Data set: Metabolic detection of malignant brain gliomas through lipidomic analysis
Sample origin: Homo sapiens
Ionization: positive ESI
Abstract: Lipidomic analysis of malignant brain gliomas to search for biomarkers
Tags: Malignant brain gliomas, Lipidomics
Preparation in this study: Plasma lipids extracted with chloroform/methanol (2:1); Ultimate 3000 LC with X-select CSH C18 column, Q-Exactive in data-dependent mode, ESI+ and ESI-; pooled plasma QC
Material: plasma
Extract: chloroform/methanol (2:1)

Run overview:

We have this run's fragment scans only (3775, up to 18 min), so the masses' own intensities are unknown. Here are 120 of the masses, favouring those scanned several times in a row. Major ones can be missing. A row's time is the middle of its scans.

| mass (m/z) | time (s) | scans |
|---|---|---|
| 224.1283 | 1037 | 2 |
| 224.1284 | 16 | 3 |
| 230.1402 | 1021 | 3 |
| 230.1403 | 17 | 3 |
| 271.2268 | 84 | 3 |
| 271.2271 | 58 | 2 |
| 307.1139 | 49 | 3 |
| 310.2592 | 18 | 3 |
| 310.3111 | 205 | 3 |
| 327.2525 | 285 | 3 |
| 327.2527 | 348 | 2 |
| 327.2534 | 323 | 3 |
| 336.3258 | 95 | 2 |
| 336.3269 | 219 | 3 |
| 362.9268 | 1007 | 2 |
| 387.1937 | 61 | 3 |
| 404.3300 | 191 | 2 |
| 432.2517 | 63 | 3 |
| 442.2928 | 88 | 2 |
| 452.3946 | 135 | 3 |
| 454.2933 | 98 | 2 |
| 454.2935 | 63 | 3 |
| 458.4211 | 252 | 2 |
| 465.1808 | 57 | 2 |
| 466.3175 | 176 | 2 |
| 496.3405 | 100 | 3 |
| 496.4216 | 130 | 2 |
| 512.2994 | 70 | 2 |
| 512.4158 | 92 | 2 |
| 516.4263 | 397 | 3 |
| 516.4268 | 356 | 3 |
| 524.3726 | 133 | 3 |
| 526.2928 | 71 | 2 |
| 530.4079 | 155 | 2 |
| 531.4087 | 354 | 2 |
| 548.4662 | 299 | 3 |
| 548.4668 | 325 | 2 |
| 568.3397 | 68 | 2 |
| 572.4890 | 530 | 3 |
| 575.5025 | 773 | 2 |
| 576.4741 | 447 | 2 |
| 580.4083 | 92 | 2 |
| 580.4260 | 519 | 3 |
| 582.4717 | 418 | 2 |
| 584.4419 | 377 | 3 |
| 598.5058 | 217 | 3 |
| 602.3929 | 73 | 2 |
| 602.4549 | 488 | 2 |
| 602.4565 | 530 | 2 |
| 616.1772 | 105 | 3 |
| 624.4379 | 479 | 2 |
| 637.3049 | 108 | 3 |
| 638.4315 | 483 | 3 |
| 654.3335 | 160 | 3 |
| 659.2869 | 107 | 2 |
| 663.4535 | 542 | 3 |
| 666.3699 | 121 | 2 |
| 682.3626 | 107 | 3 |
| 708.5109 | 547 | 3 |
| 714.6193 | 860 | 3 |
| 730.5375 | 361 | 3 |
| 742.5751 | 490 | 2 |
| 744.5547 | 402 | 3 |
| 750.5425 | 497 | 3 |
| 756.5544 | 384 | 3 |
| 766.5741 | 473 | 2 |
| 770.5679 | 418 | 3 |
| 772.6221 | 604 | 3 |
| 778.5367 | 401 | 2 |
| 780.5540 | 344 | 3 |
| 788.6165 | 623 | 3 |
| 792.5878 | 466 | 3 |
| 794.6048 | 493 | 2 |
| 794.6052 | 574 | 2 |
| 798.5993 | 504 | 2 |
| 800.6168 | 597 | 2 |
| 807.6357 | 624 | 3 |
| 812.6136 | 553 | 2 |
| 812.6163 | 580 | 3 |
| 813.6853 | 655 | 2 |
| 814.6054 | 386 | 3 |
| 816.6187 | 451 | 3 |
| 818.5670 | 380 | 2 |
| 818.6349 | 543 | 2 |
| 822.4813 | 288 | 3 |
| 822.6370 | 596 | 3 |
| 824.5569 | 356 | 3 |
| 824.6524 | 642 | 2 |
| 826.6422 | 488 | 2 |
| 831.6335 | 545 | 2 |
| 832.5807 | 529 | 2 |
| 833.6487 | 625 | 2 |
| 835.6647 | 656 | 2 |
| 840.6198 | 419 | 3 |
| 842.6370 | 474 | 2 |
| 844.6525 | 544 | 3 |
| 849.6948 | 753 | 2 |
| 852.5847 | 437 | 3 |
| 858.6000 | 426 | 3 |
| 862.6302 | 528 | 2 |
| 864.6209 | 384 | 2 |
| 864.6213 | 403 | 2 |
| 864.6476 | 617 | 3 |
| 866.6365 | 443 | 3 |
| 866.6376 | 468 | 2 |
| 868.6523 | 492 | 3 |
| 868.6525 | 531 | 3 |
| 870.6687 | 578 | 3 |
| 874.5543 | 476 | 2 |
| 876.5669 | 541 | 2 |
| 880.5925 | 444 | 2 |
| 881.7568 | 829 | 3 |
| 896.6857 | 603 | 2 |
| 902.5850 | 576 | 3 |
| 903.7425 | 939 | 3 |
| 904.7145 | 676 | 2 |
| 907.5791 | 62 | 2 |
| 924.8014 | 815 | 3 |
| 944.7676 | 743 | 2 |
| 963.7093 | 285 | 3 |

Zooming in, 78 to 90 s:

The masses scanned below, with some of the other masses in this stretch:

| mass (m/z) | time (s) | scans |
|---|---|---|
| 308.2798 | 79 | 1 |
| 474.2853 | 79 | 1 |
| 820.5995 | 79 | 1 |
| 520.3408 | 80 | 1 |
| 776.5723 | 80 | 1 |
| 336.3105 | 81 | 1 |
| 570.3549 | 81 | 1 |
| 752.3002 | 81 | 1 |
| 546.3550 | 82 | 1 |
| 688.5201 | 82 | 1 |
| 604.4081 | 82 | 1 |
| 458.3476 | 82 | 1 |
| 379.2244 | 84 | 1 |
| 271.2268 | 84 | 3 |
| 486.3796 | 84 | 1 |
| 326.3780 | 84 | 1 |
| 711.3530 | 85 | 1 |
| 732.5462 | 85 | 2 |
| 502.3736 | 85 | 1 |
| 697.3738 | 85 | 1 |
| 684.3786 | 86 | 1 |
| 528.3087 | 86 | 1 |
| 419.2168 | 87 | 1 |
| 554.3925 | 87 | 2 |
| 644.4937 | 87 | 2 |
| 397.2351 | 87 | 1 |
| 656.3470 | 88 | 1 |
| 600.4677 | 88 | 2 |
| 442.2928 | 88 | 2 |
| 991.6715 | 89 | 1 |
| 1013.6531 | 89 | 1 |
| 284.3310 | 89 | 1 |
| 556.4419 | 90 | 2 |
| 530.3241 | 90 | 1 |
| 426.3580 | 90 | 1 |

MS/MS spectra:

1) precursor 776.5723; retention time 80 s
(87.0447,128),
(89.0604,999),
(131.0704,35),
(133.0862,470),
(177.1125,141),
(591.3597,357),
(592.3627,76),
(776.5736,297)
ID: Best ion formula, uncertain: C38H82NO14+. Estimated probability 0.50. Likely class: Organooxygen compounds.
Candidates for C38H78O14 [M+NH4]+, with the chance of each: CCCCCCCCCCCCOCCOCCOCCOCCOCCOCCOCCOCCOCCOCCOCCOCCOCCO, p=42% | something else, p=58%

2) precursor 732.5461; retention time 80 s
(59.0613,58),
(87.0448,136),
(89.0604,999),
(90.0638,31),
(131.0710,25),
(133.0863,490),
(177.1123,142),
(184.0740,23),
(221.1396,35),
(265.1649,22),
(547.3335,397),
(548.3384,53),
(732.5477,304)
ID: [M+NH4]+ of C36H74O13; a weak lead is CCCCCCCCCCCCOCCOCCOCCOCCOCCOCCOCCOCCOCCOCCOCCOCCO or something close to it. Estimated probability 0.57. Likely class: Organooxygen compounds.

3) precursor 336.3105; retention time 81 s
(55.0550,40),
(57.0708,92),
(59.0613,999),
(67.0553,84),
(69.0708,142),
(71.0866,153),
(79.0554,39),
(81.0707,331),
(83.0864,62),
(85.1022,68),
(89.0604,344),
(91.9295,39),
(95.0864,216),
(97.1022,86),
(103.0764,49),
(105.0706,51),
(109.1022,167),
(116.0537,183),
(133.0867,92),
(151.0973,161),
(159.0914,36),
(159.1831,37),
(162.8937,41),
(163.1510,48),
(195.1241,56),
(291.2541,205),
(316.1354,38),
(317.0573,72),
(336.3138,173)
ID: Mass differences fit C2H7N to 291.2541. Ion formula C18H42NO4+; adduct and structure open. Estimated probability 0.92.

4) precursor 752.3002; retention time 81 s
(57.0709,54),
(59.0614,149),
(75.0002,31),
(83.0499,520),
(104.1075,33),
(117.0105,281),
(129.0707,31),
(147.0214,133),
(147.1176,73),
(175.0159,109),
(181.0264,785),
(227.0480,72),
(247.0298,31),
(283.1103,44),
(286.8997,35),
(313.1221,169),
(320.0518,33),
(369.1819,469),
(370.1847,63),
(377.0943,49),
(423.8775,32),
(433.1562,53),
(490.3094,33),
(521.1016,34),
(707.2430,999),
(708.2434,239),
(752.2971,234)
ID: Mass differences fit C2H7N to 707.2430. By mass alone: 147.1176 C11H15+, 83.0499 C5H7O+, 59.0614 C2H7N2+, 57.0709 C4H9+.

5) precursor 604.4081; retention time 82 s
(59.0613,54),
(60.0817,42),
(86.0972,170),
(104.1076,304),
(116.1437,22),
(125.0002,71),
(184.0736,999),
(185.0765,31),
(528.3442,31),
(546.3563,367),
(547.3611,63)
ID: By mass alone: 104.1076 C5H14NO+, 86.0972 C5H12N+, 59.0613 C2H7N2+.

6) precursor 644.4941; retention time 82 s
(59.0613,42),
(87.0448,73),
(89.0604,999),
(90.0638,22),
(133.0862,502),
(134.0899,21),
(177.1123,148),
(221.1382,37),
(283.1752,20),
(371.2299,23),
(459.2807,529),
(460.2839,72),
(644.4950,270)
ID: Ion C32H70NO11+, likely [M+NH4]+ of C32H66O11; structure open. Estimated probability 0.90. Likely class: Organooxygen compounds.
Candidates for C32H66O11 [M+NH4]+, with the chance of each: CCCCCCCCCCCCOCCOCCOCCOCCOCCOCCOCCOCCOCCOCCO, p=37% | CC(C)CC(C)CC(CC(C)C)OCCOCCOCCOCCOCCOCCOCCOCCOCCOCCO, p=6% | CCCCCCCCCCC(C)OCCOCCOCCOCCOCCOCCOCCOCCOCCOCCO (in silico), p=4% | something else, p=53%

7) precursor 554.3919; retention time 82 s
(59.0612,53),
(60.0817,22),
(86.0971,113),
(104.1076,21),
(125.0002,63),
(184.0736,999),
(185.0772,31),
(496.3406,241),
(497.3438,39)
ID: Ion C26H57N3O7P+, likely [M+NH4]+ of C26H53N2O7P; structure open. Estimated probability 0.71.

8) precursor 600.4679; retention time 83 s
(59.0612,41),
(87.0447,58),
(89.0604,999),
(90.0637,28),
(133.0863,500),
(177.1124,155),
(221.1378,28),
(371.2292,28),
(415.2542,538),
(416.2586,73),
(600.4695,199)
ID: [M+NH4]+ of C30H62O10; probably Polidocanol, CCCCCCCCCCCCOCCOCCOCCOCCOCCOCCOCCOCCOCCO or a near isomer. Estimated probability 0.72. Likely class: Organooxygen compounds.

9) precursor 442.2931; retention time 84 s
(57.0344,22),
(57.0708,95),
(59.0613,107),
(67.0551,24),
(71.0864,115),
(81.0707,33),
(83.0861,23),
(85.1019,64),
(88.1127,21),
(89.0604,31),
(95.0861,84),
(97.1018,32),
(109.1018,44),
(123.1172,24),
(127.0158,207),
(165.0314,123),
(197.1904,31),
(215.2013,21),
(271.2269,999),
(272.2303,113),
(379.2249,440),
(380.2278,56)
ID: Ion C20H45NO7P+, likely [M+NH4]+ of C20H41O7P; structure open. Estimated probability 0.86. Likely class: Glycerophospholipids.
Candidates for C20H41O7P [M+NH4]+, with the chance of each: CCCCCCCCCCCCC(=O)OCC(O)COP(=O)(OCC)OCC (in silico), p=16% | something else, p=84%

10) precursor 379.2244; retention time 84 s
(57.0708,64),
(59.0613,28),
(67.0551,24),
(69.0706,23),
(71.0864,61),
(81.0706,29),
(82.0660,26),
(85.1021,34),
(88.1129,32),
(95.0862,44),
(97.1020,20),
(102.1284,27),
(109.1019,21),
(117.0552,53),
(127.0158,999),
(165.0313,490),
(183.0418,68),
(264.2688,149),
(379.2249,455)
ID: Best ion formula, uncertain: C18H36O6P+. May be an in-source fragment. Estimated probability 0.71.

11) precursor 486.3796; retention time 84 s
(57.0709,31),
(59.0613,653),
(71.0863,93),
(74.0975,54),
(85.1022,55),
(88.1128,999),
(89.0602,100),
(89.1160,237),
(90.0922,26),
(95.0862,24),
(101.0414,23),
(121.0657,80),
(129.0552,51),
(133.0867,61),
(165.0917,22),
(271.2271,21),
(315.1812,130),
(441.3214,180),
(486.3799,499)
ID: Mass differences fit C2H7N to 441.3214. Best ion formula, uncertain: C27H52NO6+. Estimated probability 0.58.

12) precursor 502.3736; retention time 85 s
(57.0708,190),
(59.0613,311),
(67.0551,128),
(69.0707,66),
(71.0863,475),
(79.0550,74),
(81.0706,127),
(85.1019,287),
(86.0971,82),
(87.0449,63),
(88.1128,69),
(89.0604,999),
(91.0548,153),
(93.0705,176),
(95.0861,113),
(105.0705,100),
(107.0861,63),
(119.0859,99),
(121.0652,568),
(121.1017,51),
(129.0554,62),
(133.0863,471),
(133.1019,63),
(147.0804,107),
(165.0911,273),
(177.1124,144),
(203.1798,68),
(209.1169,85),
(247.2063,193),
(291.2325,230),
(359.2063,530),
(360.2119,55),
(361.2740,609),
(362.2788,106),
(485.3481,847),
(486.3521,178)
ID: Mass differences fit NH3 to 485.3481. Tentatively CCCCCCCCCc1ccc(OCCOCCOCCOCCOCCOCCO)cc1 (C27H48O7, [M+NH4]+). Estimated probability 0.56.
Candidates for C27H48O7 [M+NH4]+, with the chance of each: CCCCCCCCCc1ccc(OCCOCCOCCOCCOCCOCCO)cc1, p=56% | CCCCCCC(C)(C)c1ccc(OCCOCCOCCOCCOCCOCCO)cc1, p=5% | something else, p=39%

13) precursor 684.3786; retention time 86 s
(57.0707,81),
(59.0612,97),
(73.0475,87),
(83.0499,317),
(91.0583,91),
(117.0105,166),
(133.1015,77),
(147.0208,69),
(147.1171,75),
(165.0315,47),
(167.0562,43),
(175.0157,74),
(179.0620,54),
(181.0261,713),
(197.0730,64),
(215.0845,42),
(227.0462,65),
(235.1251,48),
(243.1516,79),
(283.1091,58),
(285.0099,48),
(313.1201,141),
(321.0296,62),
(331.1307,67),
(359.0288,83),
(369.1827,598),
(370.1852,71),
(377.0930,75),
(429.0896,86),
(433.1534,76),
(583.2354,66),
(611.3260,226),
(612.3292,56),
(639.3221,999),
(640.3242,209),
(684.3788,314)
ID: Mass differences fit C2H7N to 639.3221. By mass alone: 147.1171 C11H15+, 133.1015 C10H13+, 83.0499 C5H7O+, 59.0612 C2H7N2+, 57.0707 C4H9+.

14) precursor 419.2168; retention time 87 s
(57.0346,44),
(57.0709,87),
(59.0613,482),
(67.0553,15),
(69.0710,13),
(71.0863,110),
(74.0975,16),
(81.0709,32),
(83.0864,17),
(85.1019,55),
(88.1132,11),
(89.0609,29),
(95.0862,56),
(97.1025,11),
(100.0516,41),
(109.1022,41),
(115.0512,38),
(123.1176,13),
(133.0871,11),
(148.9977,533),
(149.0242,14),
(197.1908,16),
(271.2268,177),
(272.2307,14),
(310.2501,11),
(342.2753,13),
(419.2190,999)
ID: Best ion formula, uncertain: C18H37NaO7P+. Estimated probability 0.57.
Candidates for C18H37O7P [M+Na]+, with the chance of each: CCCCCCCCCCCCC(=O)OCC(O)COP(=O)(OC)OC (in silico), p=15% | something else, p=85%

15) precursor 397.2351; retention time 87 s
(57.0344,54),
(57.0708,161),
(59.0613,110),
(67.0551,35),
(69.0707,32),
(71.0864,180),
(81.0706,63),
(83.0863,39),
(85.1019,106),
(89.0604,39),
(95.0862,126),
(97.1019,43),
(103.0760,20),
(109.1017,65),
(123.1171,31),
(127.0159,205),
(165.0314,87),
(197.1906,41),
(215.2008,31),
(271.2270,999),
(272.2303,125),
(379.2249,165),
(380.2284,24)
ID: Mass differences fit H2O to 379.2249. Ion C18H38O7P+, likely [M+H]+ of C18H37O7P; structure open. Estimated probability 0.80.
Candidates for C18H37O7P [M+H]+, with the chance of each: CCCCCCCCCCCCC(=O)OCC(O)COP(=O)(OC)OC (in silico), p=8% | CCCCCCCCCCCCC(=O)OCC(O)COP(=O)(O)OCC (in silico), p=5% | something else, p=87%

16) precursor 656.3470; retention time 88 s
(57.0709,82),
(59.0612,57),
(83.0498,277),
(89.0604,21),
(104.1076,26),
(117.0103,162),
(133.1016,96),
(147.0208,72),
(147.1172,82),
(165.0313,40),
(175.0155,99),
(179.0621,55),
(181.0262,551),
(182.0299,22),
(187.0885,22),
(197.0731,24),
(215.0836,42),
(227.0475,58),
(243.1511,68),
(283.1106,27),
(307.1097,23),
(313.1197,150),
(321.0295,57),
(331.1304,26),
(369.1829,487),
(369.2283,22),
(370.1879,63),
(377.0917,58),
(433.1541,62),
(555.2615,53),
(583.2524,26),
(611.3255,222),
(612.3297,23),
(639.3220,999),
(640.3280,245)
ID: Mass differences fit NH3 to 639.3220, CH3NO to 611.3255. By mass alone: 147.1172 C11H15+, 133.1016 C10H13+, 83.0498 C5H7O+, 59.0612 C2H7N2+, 57.0709 C4H9+. Ranked ion formulas (unconfirmed): C40H47N3NaO4+, score 0.08.

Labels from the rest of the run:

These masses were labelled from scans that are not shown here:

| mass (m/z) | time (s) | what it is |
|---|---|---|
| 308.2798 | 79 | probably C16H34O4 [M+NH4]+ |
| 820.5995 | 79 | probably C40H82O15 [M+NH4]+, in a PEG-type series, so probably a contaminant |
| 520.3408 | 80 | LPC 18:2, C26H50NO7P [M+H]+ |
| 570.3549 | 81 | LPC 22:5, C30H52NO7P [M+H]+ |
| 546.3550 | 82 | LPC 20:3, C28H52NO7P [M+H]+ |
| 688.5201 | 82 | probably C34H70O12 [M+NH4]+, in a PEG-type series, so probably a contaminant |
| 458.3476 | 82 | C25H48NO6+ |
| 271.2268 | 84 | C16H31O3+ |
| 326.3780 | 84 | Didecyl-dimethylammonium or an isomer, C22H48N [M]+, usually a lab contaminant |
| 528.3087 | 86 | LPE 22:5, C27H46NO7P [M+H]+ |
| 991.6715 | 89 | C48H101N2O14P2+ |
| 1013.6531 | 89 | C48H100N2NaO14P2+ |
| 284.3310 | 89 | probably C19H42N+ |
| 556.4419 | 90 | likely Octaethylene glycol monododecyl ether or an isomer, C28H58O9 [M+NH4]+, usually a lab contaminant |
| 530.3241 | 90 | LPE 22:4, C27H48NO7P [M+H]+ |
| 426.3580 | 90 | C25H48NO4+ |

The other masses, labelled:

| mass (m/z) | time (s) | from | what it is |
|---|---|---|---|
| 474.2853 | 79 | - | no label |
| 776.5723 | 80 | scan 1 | tentatively C38H82NO14+, in a PEG-type series, so probably a contaminant |
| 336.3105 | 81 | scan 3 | C18H42NO4+, in a PEG-type series, so probably a contaminant |
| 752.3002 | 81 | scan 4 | no label |
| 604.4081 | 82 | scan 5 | no label |
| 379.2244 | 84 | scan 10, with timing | probably [M+H-H2O]+ of the molecule that gives 397.2351 (C18H37O7P) |
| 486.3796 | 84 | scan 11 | tentatively C27H52NO6+ |
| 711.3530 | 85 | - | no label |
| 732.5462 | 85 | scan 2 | tentatively CCCCCCCCCCCCOCCOCCOCCOCCOCCOCCOCCOCCOCCOCCOCCOCCO or an isomer, C36H74O13 [M+NH4]+, usually a lab contaminant |
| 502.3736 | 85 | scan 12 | tentatively CCCCCCCCCc1ccc(OCCOCCOCCOCCOCCOCCO)cc1, C27H48O7 [M+NH4]+, usually a lab contaminant |
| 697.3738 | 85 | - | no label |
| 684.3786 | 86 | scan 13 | no label |
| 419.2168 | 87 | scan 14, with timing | probably [M+Na]+ of the molecule that gives 397.2351 (C18H37O7P) |
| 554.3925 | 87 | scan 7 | probably C26H53N2O7P [M+NH4]+ |
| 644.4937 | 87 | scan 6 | probably C32H66O11 [M+NH4]+, in a PEG-type series, so probably a contaminant |
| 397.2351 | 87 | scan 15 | probably C18H37O7P [M+H]+ |
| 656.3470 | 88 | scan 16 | no label |
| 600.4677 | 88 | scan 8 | likely Polidocanol or an isomer, C30H62O10 [M+NH4]+, usually a lab contaminant |
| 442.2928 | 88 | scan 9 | probably C20H41O7P [M+NH4]+ |

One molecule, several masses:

- At 87 s, 3 masses probably come from one molecule, C18H37O7P: 397.2351 [M+H]+, 419.2168 [M+Na]+ and 379.2244 [M+H-H2O]+.